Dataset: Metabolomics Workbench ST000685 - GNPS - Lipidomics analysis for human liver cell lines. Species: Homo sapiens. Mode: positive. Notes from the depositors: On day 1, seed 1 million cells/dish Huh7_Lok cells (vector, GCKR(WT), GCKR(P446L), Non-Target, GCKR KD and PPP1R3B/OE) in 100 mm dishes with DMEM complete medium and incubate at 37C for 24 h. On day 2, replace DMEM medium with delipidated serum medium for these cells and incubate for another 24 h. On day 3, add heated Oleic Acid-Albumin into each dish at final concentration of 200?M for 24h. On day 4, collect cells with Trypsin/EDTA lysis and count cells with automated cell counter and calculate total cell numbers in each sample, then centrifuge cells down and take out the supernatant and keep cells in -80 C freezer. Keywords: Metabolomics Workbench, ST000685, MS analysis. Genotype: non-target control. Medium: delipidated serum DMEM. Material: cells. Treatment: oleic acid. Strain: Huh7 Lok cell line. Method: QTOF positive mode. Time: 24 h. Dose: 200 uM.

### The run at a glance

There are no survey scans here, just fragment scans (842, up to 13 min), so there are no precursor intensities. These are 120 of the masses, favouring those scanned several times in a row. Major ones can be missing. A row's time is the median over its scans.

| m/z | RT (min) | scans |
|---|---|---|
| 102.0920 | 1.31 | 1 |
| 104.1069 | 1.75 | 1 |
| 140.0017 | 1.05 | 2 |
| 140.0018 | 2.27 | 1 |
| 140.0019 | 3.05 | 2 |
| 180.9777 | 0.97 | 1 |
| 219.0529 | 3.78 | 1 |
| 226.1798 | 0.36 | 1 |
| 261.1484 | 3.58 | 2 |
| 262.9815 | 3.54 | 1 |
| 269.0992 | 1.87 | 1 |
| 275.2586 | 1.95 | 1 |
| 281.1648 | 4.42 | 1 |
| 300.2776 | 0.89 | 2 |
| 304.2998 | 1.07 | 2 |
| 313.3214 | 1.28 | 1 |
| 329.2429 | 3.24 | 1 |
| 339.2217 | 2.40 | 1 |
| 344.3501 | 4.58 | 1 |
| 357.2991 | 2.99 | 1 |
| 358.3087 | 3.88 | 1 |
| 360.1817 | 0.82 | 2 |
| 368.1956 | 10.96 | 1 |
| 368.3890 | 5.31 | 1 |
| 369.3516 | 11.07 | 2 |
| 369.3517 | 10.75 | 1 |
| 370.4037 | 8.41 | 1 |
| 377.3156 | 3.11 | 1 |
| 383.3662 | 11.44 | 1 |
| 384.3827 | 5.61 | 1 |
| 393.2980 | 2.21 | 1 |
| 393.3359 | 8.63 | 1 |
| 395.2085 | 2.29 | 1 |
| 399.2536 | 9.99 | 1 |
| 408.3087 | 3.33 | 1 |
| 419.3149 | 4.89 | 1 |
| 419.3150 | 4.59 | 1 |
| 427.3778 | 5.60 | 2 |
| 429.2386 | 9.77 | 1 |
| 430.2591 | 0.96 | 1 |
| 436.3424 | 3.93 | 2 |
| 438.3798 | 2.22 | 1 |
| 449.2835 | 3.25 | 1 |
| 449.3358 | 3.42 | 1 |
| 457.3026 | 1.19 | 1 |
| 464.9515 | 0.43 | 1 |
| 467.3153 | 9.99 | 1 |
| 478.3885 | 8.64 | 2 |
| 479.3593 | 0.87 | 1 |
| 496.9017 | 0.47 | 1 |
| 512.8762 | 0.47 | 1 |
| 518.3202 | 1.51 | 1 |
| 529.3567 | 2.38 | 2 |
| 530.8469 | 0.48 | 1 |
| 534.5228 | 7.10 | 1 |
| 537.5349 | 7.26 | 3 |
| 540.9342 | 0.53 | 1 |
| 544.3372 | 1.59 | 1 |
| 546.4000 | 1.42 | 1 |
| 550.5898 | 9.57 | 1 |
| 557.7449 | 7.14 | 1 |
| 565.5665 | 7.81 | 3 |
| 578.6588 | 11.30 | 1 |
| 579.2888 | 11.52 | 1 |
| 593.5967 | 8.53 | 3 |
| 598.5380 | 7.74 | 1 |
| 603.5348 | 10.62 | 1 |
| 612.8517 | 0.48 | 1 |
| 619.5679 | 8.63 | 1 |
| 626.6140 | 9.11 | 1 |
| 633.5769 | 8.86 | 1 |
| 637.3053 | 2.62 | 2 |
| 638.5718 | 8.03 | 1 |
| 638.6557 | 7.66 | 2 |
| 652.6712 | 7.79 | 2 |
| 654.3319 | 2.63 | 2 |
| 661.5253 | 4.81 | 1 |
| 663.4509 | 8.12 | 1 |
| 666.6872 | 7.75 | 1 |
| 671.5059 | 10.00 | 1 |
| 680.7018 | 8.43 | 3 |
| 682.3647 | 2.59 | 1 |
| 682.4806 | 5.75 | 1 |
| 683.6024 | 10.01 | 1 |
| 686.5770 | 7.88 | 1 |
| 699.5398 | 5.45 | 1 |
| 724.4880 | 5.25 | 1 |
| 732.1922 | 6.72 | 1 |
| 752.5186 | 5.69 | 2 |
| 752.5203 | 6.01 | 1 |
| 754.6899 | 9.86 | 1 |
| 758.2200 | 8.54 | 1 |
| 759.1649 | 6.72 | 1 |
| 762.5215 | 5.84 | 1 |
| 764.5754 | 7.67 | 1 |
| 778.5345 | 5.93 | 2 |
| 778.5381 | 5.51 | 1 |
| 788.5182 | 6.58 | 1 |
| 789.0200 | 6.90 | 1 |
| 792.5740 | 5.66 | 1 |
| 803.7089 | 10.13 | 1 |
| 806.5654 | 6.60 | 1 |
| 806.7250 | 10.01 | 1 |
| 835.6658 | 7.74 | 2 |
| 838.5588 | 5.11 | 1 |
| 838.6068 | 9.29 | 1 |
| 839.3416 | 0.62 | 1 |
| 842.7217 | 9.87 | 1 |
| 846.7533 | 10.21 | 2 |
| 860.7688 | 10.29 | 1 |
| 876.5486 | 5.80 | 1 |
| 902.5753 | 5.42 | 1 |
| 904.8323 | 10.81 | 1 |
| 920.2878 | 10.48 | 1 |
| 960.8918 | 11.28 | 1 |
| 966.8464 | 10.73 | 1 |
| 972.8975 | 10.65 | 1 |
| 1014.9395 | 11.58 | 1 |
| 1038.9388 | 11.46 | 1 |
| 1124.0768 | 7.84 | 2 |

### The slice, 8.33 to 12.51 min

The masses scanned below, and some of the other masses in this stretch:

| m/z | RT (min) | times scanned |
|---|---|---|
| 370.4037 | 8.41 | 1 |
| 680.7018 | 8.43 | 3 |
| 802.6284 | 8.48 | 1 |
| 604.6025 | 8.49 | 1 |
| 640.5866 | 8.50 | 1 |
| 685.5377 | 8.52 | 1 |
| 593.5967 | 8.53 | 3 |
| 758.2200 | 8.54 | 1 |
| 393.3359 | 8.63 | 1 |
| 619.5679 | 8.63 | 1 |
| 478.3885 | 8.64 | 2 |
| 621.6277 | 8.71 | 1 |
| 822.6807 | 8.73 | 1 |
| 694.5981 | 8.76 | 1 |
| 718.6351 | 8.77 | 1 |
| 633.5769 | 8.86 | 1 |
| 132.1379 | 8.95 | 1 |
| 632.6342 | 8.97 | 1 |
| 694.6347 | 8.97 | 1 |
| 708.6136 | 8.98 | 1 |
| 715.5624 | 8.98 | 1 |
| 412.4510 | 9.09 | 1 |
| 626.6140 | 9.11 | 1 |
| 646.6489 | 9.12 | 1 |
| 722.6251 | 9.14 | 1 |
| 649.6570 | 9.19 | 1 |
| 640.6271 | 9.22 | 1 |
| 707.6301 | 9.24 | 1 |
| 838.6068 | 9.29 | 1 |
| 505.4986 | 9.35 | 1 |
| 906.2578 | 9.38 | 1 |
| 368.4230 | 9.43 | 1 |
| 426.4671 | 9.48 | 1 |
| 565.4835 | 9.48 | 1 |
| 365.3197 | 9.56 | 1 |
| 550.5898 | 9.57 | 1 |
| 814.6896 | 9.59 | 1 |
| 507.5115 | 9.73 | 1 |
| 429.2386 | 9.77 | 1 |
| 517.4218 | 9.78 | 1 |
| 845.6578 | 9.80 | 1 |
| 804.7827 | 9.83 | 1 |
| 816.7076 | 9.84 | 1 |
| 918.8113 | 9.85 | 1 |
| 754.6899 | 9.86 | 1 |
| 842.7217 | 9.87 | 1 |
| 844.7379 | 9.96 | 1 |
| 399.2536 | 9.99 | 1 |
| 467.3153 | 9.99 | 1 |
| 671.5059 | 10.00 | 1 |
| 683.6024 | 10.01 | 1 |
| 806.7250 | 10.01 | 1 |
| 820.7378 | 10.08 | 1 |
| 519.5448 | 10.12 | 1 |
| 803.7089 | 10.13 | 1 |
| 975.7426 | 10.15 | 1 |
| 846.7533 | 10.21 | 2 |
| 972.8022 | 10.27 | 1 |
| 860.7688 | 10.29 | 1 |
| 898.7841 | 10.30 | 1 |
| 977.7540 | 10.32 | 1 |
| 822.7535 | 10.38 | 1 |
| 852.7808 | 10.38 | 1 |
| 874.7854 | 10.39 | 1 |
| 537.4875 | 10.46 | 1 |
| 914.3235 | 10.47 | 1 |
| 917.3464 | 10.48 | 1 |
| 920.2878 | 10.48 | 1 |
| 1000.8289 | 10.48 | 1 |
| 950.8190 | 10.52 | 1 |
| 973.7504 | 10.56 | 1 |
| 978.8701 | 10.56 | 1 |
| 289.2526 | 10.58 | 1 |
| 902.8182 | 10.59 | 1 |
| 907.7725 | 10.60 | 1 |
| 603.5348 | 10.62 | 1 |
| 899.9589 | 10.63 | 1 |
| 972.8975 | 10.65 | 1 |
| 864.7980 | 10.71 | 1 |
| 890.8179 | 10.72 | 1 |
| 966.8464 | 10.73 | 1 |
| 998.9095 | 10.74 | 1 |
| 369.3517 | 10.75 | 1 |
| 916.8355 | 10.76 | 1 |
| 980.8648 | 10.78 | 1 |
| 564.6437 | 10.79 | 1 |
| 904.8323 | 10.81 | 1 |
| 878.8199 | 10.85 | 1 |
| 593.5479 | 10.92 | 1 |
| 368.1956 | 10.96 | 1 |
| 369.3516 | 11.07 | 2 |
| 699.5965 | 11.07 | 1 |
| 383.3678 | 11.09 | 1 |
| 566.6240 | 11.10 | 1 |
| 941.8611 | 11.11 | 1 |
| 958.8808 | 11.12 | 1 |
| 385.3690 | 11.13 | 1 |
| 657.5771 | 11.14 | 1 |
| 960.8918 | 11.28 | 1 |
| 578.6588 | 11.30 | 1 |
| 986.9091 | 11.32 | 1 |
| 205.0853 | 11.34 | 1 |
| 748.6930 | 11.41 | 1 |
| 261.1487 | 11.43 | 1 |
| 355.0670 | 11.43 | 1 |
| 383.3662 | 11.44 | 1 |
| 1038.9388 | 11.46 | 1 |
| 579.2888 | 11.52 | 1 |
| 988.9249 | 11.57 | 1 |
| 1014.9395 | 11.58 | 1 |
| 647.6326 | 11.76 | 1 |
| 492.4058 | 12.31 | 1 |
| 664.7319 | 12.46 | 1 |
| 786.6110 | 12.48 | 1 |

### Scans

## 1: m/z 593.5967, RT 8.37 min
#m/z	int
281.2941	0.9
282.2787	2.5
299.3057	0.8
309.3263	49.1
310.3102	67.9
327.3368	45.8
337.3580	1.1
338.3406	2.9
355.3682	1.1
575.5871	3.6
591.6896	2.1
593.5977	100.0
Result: Composition C38H77N2O2+; not identified further. Class: Fatty Acyls.
Fragment ions:
m/z 309.3263 C20H41N2+
m/z 310.3102 C20H40NO+
m/z 327.3368 C20H43N2O+
m/z 338.3406 C22H44NO+
m/z 575.5871 C38H75N2O+ (loss of H2O)
m/z 593.5977 C38H77N2O2+ precursor

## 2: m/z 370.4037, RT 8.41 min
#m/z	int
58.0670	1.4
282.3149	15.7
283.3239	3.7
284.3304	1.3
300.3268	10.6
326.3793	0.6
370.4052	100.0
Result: Composition C24H52NO+; not identified further. Class: Organonitrogen compounds.
Fragment ions:
m/z 282.3149 C19H40N+ (loss of C5H12O)
m/z 284.3304 C19H42N+ (loss of C5H10O)
m/z 300.3268 C19H42NO+ (loss of C5H10)
m/z 370.4052 C24H52NO+ precursor

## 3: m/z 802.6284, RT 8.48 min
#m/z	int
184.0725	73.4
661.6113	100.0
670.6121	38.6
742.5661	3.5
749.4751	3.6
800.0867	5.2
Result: Ion formula probably C45H89NO8P+. Class: Glycerophospholipids.
Fragment ions:
m/z 184.0725 C5H15NO4P+
m/z 661.6113 C43H81O4+
m/z 670.6121 C44H80NO3+

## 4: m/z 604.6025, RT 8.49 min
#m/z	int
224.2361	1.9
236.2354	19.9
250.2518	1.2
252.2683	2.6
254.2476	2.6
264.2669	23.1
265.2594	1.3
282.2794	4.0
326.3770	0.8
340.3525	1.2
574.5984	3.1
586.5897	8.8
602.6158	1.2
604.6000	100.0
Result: [M+H-H2O]+ of Cer 40:1;O2, C40H79NO3 (rule-based lipid annotation).
Fragment ions:
m/z 224.2361 C15H30N+
m/z 236.2354 C16H30N+
m/z 250.2518 C17H32N+
m/z 252.2683 C17H34N+
m/z 254.2476 C16H32NO+
m/z 264.2669 C18H34N+
m/z 282.2794 C18H36NO+
m/z 586.5897 C40H76NO+ (loss of H2O)
m/z 604.6000 C40H78NO2+ precursor

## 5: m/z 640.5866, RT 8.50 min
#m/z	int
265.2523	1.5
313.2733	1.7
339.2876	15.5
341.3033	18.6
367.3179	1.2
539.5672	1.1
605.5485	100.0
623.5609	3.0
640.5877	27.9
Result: C39H78NO5+; most likely C39H74O5 as [M+NH4]+. No structure assigned. Class: Glycerolipids.
Fragment ions:
m/z 339.2876 C21H39O3+
m/z 341.3033 C21H41O3+
m/z 605.5485 C39H73O4+ (loss of H2O + NH3)
m/z 640.5877 C39H78NO5+ precursor

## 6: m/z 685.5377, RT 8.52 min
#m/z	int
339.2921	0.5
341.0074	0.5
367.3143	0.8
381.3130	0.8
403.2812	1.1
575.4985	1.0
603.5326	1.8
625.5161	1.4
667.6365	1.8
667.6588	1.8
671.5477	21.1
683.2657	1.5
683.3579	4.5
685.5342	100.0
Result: Composition C41H74NaO6+; not identified further. Another ion of the same compound would help confirm this.

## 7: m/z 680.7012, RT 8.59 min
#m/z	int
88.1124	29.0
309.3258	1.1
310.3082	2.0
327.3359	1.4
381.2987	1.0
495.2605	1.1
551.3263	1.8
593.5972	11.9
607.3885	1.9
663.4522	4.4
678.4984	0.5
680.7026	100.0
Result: Formula candidates: C48H90N+ 0.21. Fragments with one fitting formula: 88.1124 C5H14N+.

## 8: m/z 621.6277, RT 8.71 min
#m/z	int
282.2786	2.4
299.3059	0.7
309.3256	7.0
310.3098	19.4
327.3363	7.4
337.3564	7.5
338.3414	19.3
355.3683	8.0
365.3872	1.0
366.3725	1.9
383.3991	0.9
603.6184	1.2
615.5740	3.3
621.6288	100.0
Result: C40H81N2O2+; most likely C40H80N2O2 as [M+H]+. No structure assigned.
Candidates for C40H80N2O2 [M+H]+, with the chance of each:
CCCCCCCCCCCCCCCCCCCC(=O)NCCNC(=O)CCCCCCCCCCCCCCCCC (in silico) 0.21
something else 0.79
Fragment ions:
m/z 282.2786 C18H36NO+
m/z 309.3256 C20H41N2+
m/z 310.3098 C20H40NO+
m/z 327.3363 C20H43N2O+
m/z 337.3564 C22H45N2+
m/z 338.3414 C22H44NO+
m/z 355.3683 C22H47N2O+
m/z 365.3872 C24H49N2+
m/z 366.3725 C24H48NO+
m/z 383.3991 C24H51N2O+
m/z 603.6184 C40H79N2O+ (loss of H2O)
m/z 621.6288 C40H81N2O2+ precursor

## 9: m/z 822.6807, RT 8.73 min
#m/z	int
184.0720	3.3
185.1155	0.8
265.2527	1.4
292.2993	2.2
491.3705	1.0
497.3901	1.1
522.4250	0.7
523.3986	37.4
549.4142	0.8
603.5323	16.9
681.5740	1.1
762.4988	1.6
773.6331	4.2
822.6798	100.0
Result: C49H92NO8+; most likely C49H88O8 as [M+NH4]+. No structure assigned. Class: Glycerolipids.
Candidates for C49H88O8 [M+NH4]+, with the chance of each:
CCCCCCCCC=CCCCCCCCC(=O)OCC(COC(=O)CCCCCCCC=CCCCCCCCC)OC(=O)CCCCCCCC(=O)OC (in silico) 0.07
CCCCCCCCC=CCCCCCCCC(=O)OCC(COC(=O)CCCCCCCC(=O)OC)OC(=O)CCCCCCCC=CCCCCCCCC (in silico) 0.06
something else 0.87
Fragment ions:
m/z 292.2993 C20H38N+
m/z 523.3986 C31H55O6+
m/z 603.5323 C39H71O4+
m/z 822.6798 C49H92NO8+ precursor

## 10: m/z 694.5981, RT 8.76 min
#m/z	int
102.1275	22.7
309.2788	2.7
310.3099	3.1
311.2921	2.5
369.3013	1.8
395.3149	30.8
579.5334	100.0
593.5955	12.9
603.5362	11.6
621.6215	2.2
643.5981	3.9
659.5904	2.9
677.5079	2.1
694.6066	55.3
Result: Losses from the precursor: C3H9NO2 to 603.5362. Fragments with one fitting formula: 102.1275 C6H16N+.

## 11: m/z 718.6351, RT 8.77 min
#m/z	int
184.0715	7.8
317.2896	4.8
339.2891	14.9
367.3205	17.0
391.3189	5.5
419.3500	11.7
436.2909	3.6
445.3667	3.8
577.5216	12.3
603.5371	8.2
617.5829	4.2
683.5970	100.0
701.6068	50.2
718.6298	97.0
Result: Ion formula probably C45H84NO5+.
Fragment ions:
m/z 339.2891 C21H39O3+
m/z 367.3205 C23H43O3+
m/z 391.3189 C25H43O3+
m/z 419.3500 C27H47O3+
m/z 617.5829 C41H77O3+
m/z 683.5970 C45H79O4+ (loss of H2O + NH3)
m/z 701.6068 C45H81O5+ (loss of NH3)
m/z 718.6298 C45H84NO5+ precursor

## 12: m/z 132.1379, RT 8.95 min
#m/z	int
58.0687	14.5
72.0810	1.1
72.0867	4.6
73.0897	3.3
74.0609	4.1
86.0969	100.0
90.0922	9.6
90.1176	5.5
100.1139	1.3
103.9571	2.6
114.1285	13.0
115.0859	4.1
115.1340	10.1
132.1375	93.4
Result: Composition C7H18NO+; not identified further.
Fragment ions:
m/z 74.0609 C3H8NO+ (loss of C4H10)
m/z 86.0969 C5H12N+ (loss of C2H6O)
m/z 90.0922 C4H12NO+ (loss of C3H6)
m/z 114.1285 C7H16N+ (loss of H2O)
m/z 132.1375 C7H18NO+ precursor

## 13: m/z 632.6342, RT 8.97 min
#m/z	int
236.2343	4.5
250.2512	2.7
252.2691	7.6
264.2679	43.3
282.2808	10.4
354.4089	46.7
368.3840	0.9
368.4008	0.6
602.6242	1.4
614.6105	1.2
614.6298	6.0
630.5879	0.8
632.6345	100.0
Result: ceramide; Cer 18:1;O2/24:0; C42H83NO3; [M+H-H2O]+.
Fragment ions:
m/z 250.2512 C17H32N+
m/z 252.2691 C17H34N+
m/z 264.2679 C18H34N+
m/z 354.4089 C24H52N+
m/z 632.6345 C42H82NO2+ precursor

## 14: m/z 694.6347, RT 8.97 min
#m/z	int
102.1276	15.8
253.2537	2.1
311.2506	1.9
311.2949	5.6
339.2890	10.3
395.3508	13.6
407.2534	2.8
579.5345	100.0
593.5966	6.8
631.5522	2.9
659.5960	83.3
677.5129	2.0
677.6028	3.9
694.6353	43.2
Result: C43H84NO5+; most likely C43H80O5 as [M+NH4]+. No structure assigned. Class: Glycerolipids.
Fragment ions:
m/z 311.2949 C20H39O2+
m/z 339.2890 C21H39O3+
m/z 395.3508 C25H47O3+
m/z 579.5345 C37H71O4+
m/z 659.5960 C43H79O4+ (loss of H2O + NH3)
m/z 694.6353 C43H84NO5+ precursor

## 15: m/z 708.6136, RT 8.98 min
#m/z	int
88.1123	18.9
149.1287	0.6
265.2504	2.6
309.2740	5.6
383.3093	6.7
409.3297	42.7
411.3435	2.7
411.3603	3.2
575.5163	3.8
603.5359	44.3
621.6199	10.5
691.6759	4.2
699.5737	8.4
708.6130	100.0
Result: Ion formula probably C43H82NO6+.
Fragment ions:
m/z 265.2504 C18H33O+
m/z 409.3297 C25H45O4+
m/z 411.3435 C25H47O4+
m/z 575.5163 C41H67O+
m/z 621.6199 C41H81O3+ (loss of C2HNO3)
m/z 708.6130 C43H82NO6+ precursor

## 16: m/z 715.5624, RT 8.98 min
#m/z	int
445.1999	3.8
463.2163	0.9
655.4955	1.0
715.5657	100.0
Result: Appears at about the same time as scan 14, and together they fit one molecule, C43H80O5, as [M+NH4]+ there and [M+K]+ here. The ion is then C43H80KO5+.

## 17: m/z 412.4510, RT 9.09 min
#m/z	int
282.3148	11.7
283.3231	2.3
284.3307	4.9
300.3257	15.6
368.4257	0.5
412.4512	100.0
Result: C27H58NO+; most likely C27H58NO as [M]+. No structure assigned. Class: Organonitrogen compounds.
Fragment ions:
m/z 282.3148 C19H40N+
m/z 284.3307 C19H42N+
m/z 300.3257 C19H42NO+
m/z 412.4512 C27H58NO+ precursor

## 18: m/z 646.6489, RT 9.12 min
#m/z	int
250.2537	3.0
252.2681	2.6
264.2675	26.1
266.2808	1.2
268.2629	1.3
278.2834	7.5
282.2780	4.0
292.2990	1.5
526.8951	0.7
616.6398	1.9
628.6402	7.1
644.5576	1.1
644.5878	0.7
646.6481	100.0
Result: Fragments are those of a ceramide. Mass fits Cer 18:1;O2/25:0, C43H85NO3, as [M+H-H2O]+. Double-bond positions are not determined.
Fragment ions:
m/z 250.2537 C17H32N+
m/z 252.2681 C17H34N+
m/z 264.2675 C18H34N+
m/z 268.2629 C17H34NO+
m/z 278.2834 C19H36N+
m/z 282.2780 C18H36NO+
m/z 292.2990 C20H38N+
m/z 616.6398 C42H82NO+ (loss of CH2O)
m/z 628.6402 C43H82NO+ (loss of H2O)
m/z 646.6481 C43H84NO2+ precursor

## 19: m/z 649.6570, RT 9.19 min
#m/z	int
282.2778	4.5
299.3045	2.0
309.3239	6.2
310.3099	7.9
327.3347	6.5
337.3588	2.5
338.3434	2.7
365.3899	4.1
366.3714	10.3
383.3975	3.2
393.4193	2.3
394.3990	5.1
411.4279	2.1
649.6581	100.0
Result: C42H85N2O2+; most likely C42H84N2O2 as [M+H]+. No structure assigned.
Candidates for C42H84N2O2 [M+H]+, with the chance of each:
CCCCCCCCCCCCCCCCCCCCCC(=O)NCCNC(=O)CCCCCCCCCCCCCCCCC (in silico) 0.21
something else 0.79
Fragment ions:
m/z 282.2778 C18H36NO+
m/z 299.3045 C18H39N2O+
m/z 309.3239 C20H41N2+
m/z 310.3099 C20H40NO+
m/z 327.3347 C20H43N2O+
m/z 337.3588 C22H45N2+
m/z 365.3899 C24H49N2+
m/z 366.3714 C24H48NO+
m/z 383.3975 C24H51N2O+
m/z 393.4193 C26H53N2+
m/z 411.4279 C26H55N2O+
m/z 649.6581 C42H85N2O2+ precursor

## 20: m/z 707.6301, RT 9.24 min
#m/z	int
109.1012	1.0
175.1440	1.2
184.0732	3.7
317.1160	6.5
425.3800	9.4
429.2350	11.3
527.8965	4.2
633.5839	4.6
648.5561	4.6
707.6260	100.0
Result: Losses from the precursor: C3H9N to 648.5561. Fragments with one fitting formula: 109.1012 C8H13+.

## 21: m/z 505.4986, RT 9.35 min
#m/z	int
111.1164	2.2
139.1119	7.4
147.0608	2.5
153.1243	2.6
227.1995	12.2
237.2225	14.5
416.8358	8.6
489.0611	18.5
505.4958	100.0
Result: Ion formula probably C34H65O2+.

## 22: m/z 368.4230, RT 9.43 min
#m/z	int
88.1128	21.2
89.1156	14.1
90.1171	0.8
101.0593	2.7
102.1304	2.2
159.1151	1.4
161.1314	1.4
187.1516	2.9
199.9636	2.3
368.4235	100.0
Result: Ion formula probably C25H54N+.

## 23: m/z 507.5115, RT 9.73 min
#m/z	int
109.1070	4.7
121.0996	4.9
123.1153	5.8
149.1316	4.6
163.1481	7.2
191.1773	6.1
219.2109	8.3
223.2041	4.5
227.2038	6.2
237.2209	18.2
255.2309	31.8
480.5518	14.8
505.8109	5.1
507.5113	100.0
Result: Fragments with one fitting formula: 163.1481 C12H19+, 149.1316 C11H17+.

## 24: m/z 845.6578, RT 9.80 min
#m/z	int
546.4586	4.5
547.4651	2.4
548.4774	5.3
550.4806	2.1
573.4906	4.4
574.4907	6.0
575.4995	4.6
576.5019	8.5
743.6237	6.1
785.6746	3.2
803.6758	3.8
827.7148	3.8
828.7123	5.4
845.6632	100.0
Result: Ion formula probably C53H90NaO6+. Class: Glycerolipids. Another ion of the same compound would help confirm this.
Fragment ions:
m/z 547.4651 C33H64NaO4+
m/z 743.6237 C49H84NaO3+
m/z 845.6632 C53H90NaO6+ precursor

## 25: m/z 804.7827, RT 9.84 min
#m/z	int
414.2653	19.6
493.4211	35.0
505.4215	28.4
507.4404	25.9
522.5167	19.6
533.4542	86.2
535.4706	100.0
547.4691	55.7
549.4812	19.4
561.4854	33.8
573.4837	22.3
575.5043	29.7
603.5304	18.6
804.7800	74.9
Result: Ion formula probably C52H102NO4+.

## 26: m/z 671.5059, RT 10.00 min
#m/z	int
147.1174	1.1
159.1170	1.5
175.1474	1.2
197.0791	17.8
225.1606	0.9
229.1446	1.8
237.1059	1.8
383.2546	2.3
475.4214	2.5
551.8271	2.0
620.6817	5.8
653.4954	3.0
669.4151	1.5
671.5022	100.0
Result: Losses from the precursor: H2O to 653.4954. Fragments with one fitting formula: 159.1170 C12H15+, 147.1174 C11H15+.

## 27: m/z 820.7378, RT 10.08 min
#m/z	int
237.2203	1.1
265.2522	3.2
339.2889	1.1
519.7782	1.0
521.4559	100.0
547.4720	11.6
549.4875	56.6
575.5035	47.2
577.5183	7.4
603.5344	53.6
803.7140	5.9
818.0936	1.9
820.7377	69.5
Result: [M+NH4]+ of TG 48:2, C51H94O6 (rule-based lipid annotation).
Fragment ions:
m/z 521.4559 C33H61O4+
m/z 547.4720 C35H63O4+
m/z 549.4875 C35H65O4+
m/z 575.5035 C37H67O4+
m/z 577.5183 C37H69O4+
m/z 603.5344 C39H71O4+
m/z 803.7140 C51H95O6+ (loss of NH3)
m/z 820.7377 C51H98NO6+ precursor

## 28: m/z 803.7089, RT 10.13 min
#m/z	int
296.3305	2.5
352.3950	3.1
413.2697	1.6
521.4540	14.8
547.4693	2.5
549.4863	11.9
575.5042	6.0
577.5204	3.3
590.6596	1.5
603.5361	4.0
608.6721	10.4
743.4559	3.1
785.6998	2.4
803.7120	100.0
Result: Elutes with scan 27, and together they fit one molecule, C51H94O6, as [M+NH4]+ there and [M+H]+ here. That would make the ion C51H95O6+.
Fragment ions:
m/z 521.4540 C33H61O4+
m/z 547.4693 C35H63O4+
m/z 549.4863 C35H65O4+
m/z 575.5042 C37H67O4+
m/z 577.5204 C37H69O4+
m/z 603.5361 C39H71O4+
m/z 785.6998 C51H93O5+ (loss of H2O)
m/z 803.7120 C51H95O6+ precursor

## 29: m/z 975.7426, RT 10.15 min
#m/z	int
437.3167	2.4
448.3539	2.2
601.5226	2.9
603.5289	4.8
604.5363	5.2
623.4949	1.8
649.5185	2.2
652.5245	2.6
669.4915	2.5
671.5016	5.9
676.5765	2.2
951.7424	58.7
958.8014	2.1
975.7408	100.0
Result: Ion formula probably C63H100NaO6+.

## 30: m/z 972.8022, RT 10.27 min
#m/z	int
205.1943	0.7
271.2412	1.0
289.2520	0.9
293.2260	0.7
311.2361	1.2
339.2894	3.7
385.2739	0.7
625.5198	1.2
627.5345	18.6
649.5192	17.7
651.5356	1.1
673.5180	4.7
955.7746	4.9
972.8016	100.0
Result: triacylglycerol; TG 60:10; C63H102O6; [M+NH4]+.
Fragment ions:
m/z 271.2412 C20H31+
m/z 289.2520 C20H33O+
m/z 311.2361 C22H31O+
m/z 339.2894 C21H39O3+
m/z 627.5345 C41H71O4+
m/z 649.5192 C43H69O4+
m/z 673.5180 C45H69O4+
m/z 955.7746 C63H103O6+ (loss of NH3)
m/z 972.8016 C63H106NO6+ precursor

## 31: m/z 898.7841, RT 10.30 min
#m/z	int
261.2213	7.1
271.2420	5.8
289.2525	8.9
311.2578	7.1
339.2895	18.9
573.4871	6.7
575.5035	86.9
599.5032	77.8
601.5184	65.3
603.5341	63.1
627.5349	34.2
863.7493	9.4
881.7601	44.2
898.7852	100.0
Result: Ion formula probably C57H102NO6+.

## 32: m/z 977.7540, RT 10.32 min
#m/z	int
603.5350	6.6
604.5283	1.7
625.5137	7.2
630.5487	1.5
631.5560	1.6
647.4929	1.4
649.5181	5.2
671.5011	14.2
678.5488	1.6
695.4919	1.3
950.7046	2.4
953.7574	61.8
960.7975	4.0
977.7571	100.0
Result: Appears at about the same time as scan 30, and the two masses fit one molecule, C63H102O6, as [M+NH4]+ there and [M+Na]+ here. So this ion is probably C63H102NaO6+.
Fragment ions:
m/z 603.5350 C39H71O4+
m/z 977.7571 C63H102NaO6+ precursor

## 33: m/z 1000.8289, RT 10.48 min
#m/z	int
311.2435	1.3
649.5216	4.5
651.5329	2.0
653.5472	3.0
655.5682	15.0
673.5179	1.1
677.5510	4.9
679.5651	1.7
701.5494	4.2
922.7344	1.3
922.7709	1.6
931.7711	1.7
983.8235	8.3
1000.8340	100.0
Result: Ion formula probably C65H110NO6+. Class: Glycerolipids.
Fragment ions:
m/z 649.5216 C39H71NO6+•
m/z 651.5329 C43H71O4+
m/z 653.5472 C43H73O4+
m/z 673.5179 C45H69O4+
m/z 677.5510 C45H73O4+
m/z 679.5651 C45H75O4+
m/z 701.5494 C47H73O4+
m/z 922.7709 C63H102O4+•
m/z 931.7711 C61H103O6+ (loss of C4H7N)
m/z 983.8235 C65H109NO5+•
m/z 1000.8340 C65H110NO6+ precursor

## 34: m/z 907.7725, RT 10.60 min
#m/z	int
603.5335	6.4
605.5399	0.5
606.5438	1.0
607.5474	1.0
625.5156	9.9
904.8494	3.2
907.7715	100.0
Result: Ion formula probably C57H104NaO6+.

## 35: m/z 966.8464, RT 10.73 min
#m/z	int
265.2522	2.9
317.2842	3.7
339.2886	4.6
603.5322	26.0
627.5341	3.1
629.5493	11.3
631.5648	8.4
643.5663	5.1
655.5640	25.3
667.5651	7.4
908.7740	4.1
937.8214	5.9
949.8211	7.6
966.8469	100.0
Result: Level 3: TG 59:6 | C62H108O6 | [M+NH4]+. Sum composition; the individual chains are not resolved.
Fragment ions:
m/z 265.2522 C18H33O+
m/z 317.2842 C22H37O+
m/z 339.2886 C21H39O3+
m/z 603.5322 C39H71O4+
m/z 627.5341 C41H71O4+
m/z 629.5493 C41H73O4+
m/z 631.5648 C41H75O4+
m/z 643.5663 C42H75O4+
m/z 655.5640 C43H75O4+
m/z 667.5651 C44H75O4+
m/z 908.7740 C59H104O6+•
m/z 937.8214 C61H109O6+ (loss of CH3N)
m/z 949.8211 C62H109O6+ (loss of NH3)
m/z 966.8469 C62H112NO6+ precursor

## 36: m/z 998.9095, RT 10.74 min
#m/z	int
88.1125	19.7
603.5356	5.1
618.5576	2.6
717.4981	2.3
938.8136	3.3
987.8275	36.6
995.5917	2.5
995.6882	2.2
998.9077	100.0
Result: Ion formula probably C64H120NO6+.

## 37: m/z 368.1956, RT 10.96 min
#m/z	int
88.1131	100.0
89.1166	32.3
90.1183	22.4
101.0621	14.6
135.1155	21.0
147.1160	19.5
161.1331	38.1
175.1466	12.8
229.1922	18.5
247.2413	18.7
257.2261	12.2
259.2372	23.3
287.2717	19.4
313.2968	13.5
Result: Fragments with one fitting formula: 161.1331 C12H17+, 147.1160 C11H15+.

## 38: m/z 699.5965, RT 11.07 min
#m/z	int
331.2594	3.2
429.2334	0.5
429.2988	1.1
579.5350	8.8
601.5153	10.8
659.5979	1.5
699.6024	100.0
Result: Likely inorganic or metal-containing ion.

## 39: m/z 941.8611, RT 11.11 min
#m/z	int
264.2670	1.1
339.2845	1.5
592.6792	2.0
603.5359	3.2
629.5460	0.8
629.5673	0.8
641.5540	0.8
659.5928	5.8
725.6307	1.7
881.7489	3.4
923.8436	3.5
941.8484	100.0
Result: Ion formula probably C61H113O6+. Another ion of the same compound would help confirm this.
Fragment ions:
m/z 603.5359 C39H71O4+
m/z 629.5460 C41H73O4+
m/z 629.5673 C38H77O6+
m/z 659.5928 C43H79O4+
m/z 923.8436 C61H111O5+ (loss of H2O)
m/z 941.8484 C61H113O6+ precursor

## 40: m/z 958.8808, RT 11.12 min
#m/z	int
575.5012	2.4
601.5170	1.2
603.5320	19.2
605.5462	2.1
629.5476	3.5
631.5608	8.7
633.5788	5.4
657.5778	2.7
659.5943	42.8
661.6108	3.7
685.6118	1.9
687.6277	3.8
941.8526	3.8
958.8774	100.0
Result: Level 3: TG 58:3 | C61H112O6 | [M+NH4]+.
Fragment ions:
m/z 575.5012 C37H67O4+
m/z 603.5320 C39H71O4+
m/z 605.5462 C39H73O4+
m/z 629.5476 C41H73O4+
m/z 631.5608 C41H75O4+
m/z 633.5788 C41H77O4+
m/z 657.5778 C43H77O4+
m/z 659.5943 C43H79O4+
m/z 661.6108 C43H81O4+
m/z 685.6118 C45H81O4+
m/z 687.6277 C45H83O4+
m/z 941.8526 C61H113O6+ (loss of NH3)
m/z 958.8774 C61H116NO6+ precursor

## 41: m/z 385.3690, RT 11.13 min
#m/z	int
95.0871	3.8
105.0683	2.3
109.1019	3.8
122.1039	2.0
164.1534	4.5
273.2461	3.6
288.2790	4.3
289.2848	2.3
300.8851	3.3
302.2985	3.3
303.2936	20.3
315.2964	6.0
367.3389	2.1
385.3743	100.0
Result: Fragments with one fitting formula: 109.1019 C8H13+.

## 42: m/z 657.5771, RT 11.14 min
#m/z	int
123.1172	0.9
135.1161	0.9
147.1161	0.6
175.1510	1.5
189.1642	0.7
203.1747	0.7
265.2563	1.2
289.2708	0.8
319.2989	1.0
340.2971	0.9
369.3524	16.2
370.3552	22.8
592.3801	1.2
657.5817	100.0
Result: Formula candidates: C43H77O4+ 0.21.

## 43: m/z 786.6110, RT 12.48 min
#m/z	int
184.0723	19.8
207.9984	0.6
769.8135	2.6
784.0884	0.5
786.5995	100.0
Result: Probably SM 38:4;O3, C43H81N2O7P, as [M+NH4]+.

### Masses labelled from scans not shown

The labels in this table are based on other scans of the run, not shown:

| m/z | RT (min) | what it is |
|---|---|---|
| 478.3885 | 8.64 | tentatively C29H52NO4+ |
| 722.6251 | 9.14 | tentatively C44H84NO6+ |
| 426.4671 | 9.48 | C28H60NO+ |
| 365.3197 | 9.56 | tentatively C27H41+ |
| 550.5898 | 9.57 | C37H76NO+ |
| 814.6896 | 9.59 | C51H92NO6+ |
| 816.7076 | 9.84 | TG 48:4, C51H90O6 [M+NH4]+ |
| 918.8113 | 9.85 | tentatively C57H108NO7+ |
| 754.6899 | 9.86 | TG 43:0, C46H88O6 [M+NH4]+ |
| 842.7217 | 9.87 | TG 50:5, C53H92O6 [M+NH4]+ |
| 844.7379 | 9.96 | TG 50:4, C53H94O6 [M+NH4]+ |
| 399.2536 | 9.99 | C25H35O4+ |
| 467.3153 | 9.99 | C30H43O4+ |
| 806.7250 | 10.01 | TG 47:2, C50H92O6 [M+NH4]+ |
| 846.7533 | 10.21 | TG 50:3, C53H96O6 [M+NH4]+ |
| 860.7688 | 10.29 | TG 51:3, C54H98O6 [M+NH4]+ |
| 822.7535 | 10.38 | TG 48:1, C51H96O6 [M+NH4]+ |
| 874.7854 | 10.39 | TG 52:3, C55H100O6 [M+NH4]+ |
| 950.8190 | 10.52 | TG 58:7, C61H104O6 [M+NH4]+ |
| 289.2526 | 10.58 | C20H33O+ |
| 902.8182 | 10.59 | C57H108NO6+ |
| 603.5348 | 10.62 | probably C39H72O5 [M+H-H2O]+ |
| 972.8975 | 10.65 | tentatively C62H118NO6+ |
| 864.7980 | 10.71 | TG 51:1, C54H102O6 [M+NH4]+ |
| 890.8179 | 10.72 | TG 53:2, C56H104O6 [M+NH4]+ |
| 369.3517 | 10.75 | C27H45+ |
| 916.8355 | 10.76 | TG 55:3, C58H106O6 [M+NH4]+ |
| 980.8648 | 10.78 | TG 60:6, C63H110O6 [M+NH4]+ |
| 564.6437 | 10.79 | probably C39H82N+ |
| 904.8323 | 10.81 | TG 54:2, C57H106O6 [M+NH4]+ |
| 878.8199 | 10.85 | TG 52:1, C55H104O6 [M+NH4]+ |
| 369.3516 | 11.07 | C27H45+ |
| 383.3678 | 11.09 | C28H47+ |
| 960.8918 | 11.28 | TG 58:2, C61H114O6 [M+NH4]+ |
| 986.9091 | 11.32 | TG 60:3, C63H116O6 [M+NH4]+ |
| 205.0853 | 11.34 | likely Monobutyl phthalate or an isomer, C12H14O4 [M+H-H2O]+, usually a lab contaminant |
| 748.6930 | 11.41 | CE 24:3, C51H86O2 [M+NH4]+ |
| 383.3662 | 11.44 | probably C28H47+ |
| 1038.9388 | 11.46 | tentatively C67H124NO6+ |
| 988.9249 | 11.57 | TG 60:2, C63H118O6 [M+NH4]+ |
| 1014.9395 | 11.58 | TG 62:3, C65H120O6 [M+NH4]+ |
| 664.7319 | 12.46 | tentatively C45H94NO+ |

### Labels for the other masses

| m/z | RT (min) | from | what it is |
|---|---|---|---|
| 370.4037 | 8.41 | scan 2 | C24H52NO+ |
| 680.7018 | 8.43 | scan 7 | unlabelled |
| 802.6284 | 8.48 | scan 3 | tentatively C45H89NO8P+ |
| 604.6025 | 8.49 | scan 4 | Cer 40:1;O2, C40H79NO3 [M+H-H2O]+ |
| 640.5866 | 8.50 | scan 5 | probably C39H74O5 [M+NH4]+ |
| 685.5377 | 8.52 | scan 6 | probably C41H74NaO6+ |
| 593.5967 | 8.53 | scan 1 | C38H77N2O2+ |
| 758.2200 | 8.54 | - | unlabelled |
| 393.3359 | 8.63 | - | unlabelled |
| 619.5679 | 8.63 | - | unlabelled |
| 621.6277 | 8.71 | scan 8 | probably C40H80N2O2 [M+H]+ |
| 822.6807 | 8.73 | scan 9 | probably C49H88O8 [M+NH4]+ |
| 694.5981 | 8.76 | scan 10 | unlabelled |
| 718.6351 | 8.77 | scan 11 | tentatively C45H84NO5+ |
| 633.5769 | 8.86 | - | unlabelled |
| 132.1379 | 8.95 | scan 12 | C7H18NO+ |
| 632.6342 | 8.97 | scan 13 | Cer 18:1;O2/24:0, C42H83NO3 [M+H-H2O]+ |
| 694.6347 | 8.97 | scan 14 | probably C43H80O5 [M+NH4]+ |
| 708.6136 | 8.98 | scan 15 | tentatively C43H82NO6+ |
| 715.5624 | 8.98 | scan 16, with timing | probably [M+K]+ of the molecule that gives 694.6347 (C43H80O5) |
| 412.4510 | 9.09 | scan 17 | probably C27H58NO [M]+ |
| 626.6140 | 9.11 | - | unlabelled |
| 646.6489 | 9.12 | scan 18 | Cer 18:1;O2/25:0, C43H85NO3 [M+H-H2O]+ |
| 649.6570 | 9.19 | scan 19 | probably C42H84N2O2 [M+H]+ |
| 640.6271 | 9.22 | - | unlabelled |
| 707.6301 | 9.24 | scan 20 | unlabelled |
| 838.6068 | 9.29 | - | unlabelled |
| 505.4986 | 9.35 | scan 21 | tentatively C34H65O2+ |
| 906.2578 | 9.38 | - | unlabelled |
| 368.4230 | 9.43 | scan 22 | tentatively C25H54N+ |
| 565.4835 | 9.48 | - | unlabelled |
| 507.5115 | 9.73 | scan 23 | unlabelled |
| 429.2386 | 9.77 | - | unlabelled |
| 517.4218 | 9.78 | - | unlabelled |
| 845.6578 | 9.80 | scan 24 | tentatively C53H90NaO6+ |
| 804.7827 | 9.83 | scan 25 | tentatively C52H102NO4+ |
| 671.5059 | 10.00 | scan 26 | unlabelled |
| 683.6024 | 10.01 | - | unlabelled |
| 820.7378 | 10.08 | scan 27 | TG 48:2, C51H94O6 [M+NH4]+ |
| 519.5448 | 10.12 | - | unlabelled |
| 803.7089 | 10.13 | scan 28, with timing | probably [M+H]+ of the molecule that gives 820.7378 (TG 48:2) |
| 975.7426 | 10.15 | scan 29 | tentatively C63H100NaO6+ |
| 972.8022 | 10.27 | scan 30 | TG 60:10, C63H102O6 [M+NH4]+ |
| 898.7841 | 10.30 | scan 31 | perhaps an isotope peak of C57H102NO6+ |
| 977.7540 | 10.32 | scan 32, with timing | probably [M+Na]+ of the molecule that gives 972.8022 (TG 60:10) |
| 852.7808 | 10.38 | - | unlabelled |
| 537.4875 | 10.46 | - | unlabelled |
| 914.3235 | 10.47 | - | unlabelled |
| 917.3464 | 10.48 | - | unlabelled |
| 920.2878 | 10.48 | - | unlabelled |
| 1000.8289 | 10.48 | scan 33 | tentatively C65H110NO6+ |
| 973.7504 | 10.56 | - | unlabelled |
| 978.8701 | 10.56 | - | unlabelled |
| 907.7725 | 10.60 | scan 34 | tentatively C57H104NaO6+ |
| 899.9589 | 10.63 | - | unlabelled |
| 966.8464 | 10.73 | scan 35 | TG 59:6, C62H108O6 [M+NH4]+ |
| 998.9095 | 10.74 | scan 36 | tentatively C64H120NO6+ |
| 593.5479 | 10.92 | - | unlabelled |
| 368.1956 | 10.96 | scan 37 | unlabelled |
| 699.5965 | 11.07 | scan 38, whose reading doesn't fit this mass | unlabelled |
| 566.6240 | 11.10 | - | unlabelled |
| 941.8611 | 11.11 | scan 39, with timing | probably [M+H]+ of the molecule that gives 958.8808 (TG 58:3) |
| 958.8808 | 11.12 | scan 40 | TG 58:3, C61H112O6 [M+NH4]+ |
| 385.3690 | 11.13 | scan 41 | unlabelled |
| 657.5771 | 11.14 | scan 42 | unlabelled |
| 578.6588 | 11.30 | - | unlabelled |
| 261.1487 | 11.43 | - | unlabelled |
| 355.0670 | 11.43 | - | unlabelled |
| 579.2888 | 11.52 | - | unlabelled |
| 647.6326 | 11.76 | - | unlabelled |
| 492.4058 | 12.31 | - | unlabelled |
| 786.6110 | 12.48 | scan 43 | likely SM 38:4;O3, C43H81N2O7P [M+NH4]+ |

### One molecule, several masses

- At 8.97 min, 2 masses probably come from one molecule, C43H80O5: 694.6347 [M+NH4]+ and 715.5624 [M+K]+.
- At 10.08 min, 2 masses probably come from one molecule, TG 48:2 (C51H94O6): 820.7378 [M+NH4]+ and 803.7089 [M+H]+.
- At 10.27 min, 2 masses probably come from one molecule, TG 60:10 (C63H102O6): 972.8022 [M+NH4]+ and 977.7540 [M+Na]+.
- At 11.12 min, 2 masses probably come from one molecule, TG 58:3 (C61H112O6): 958.8808 [M+NH4]+ and 941.8611 [M+H]+.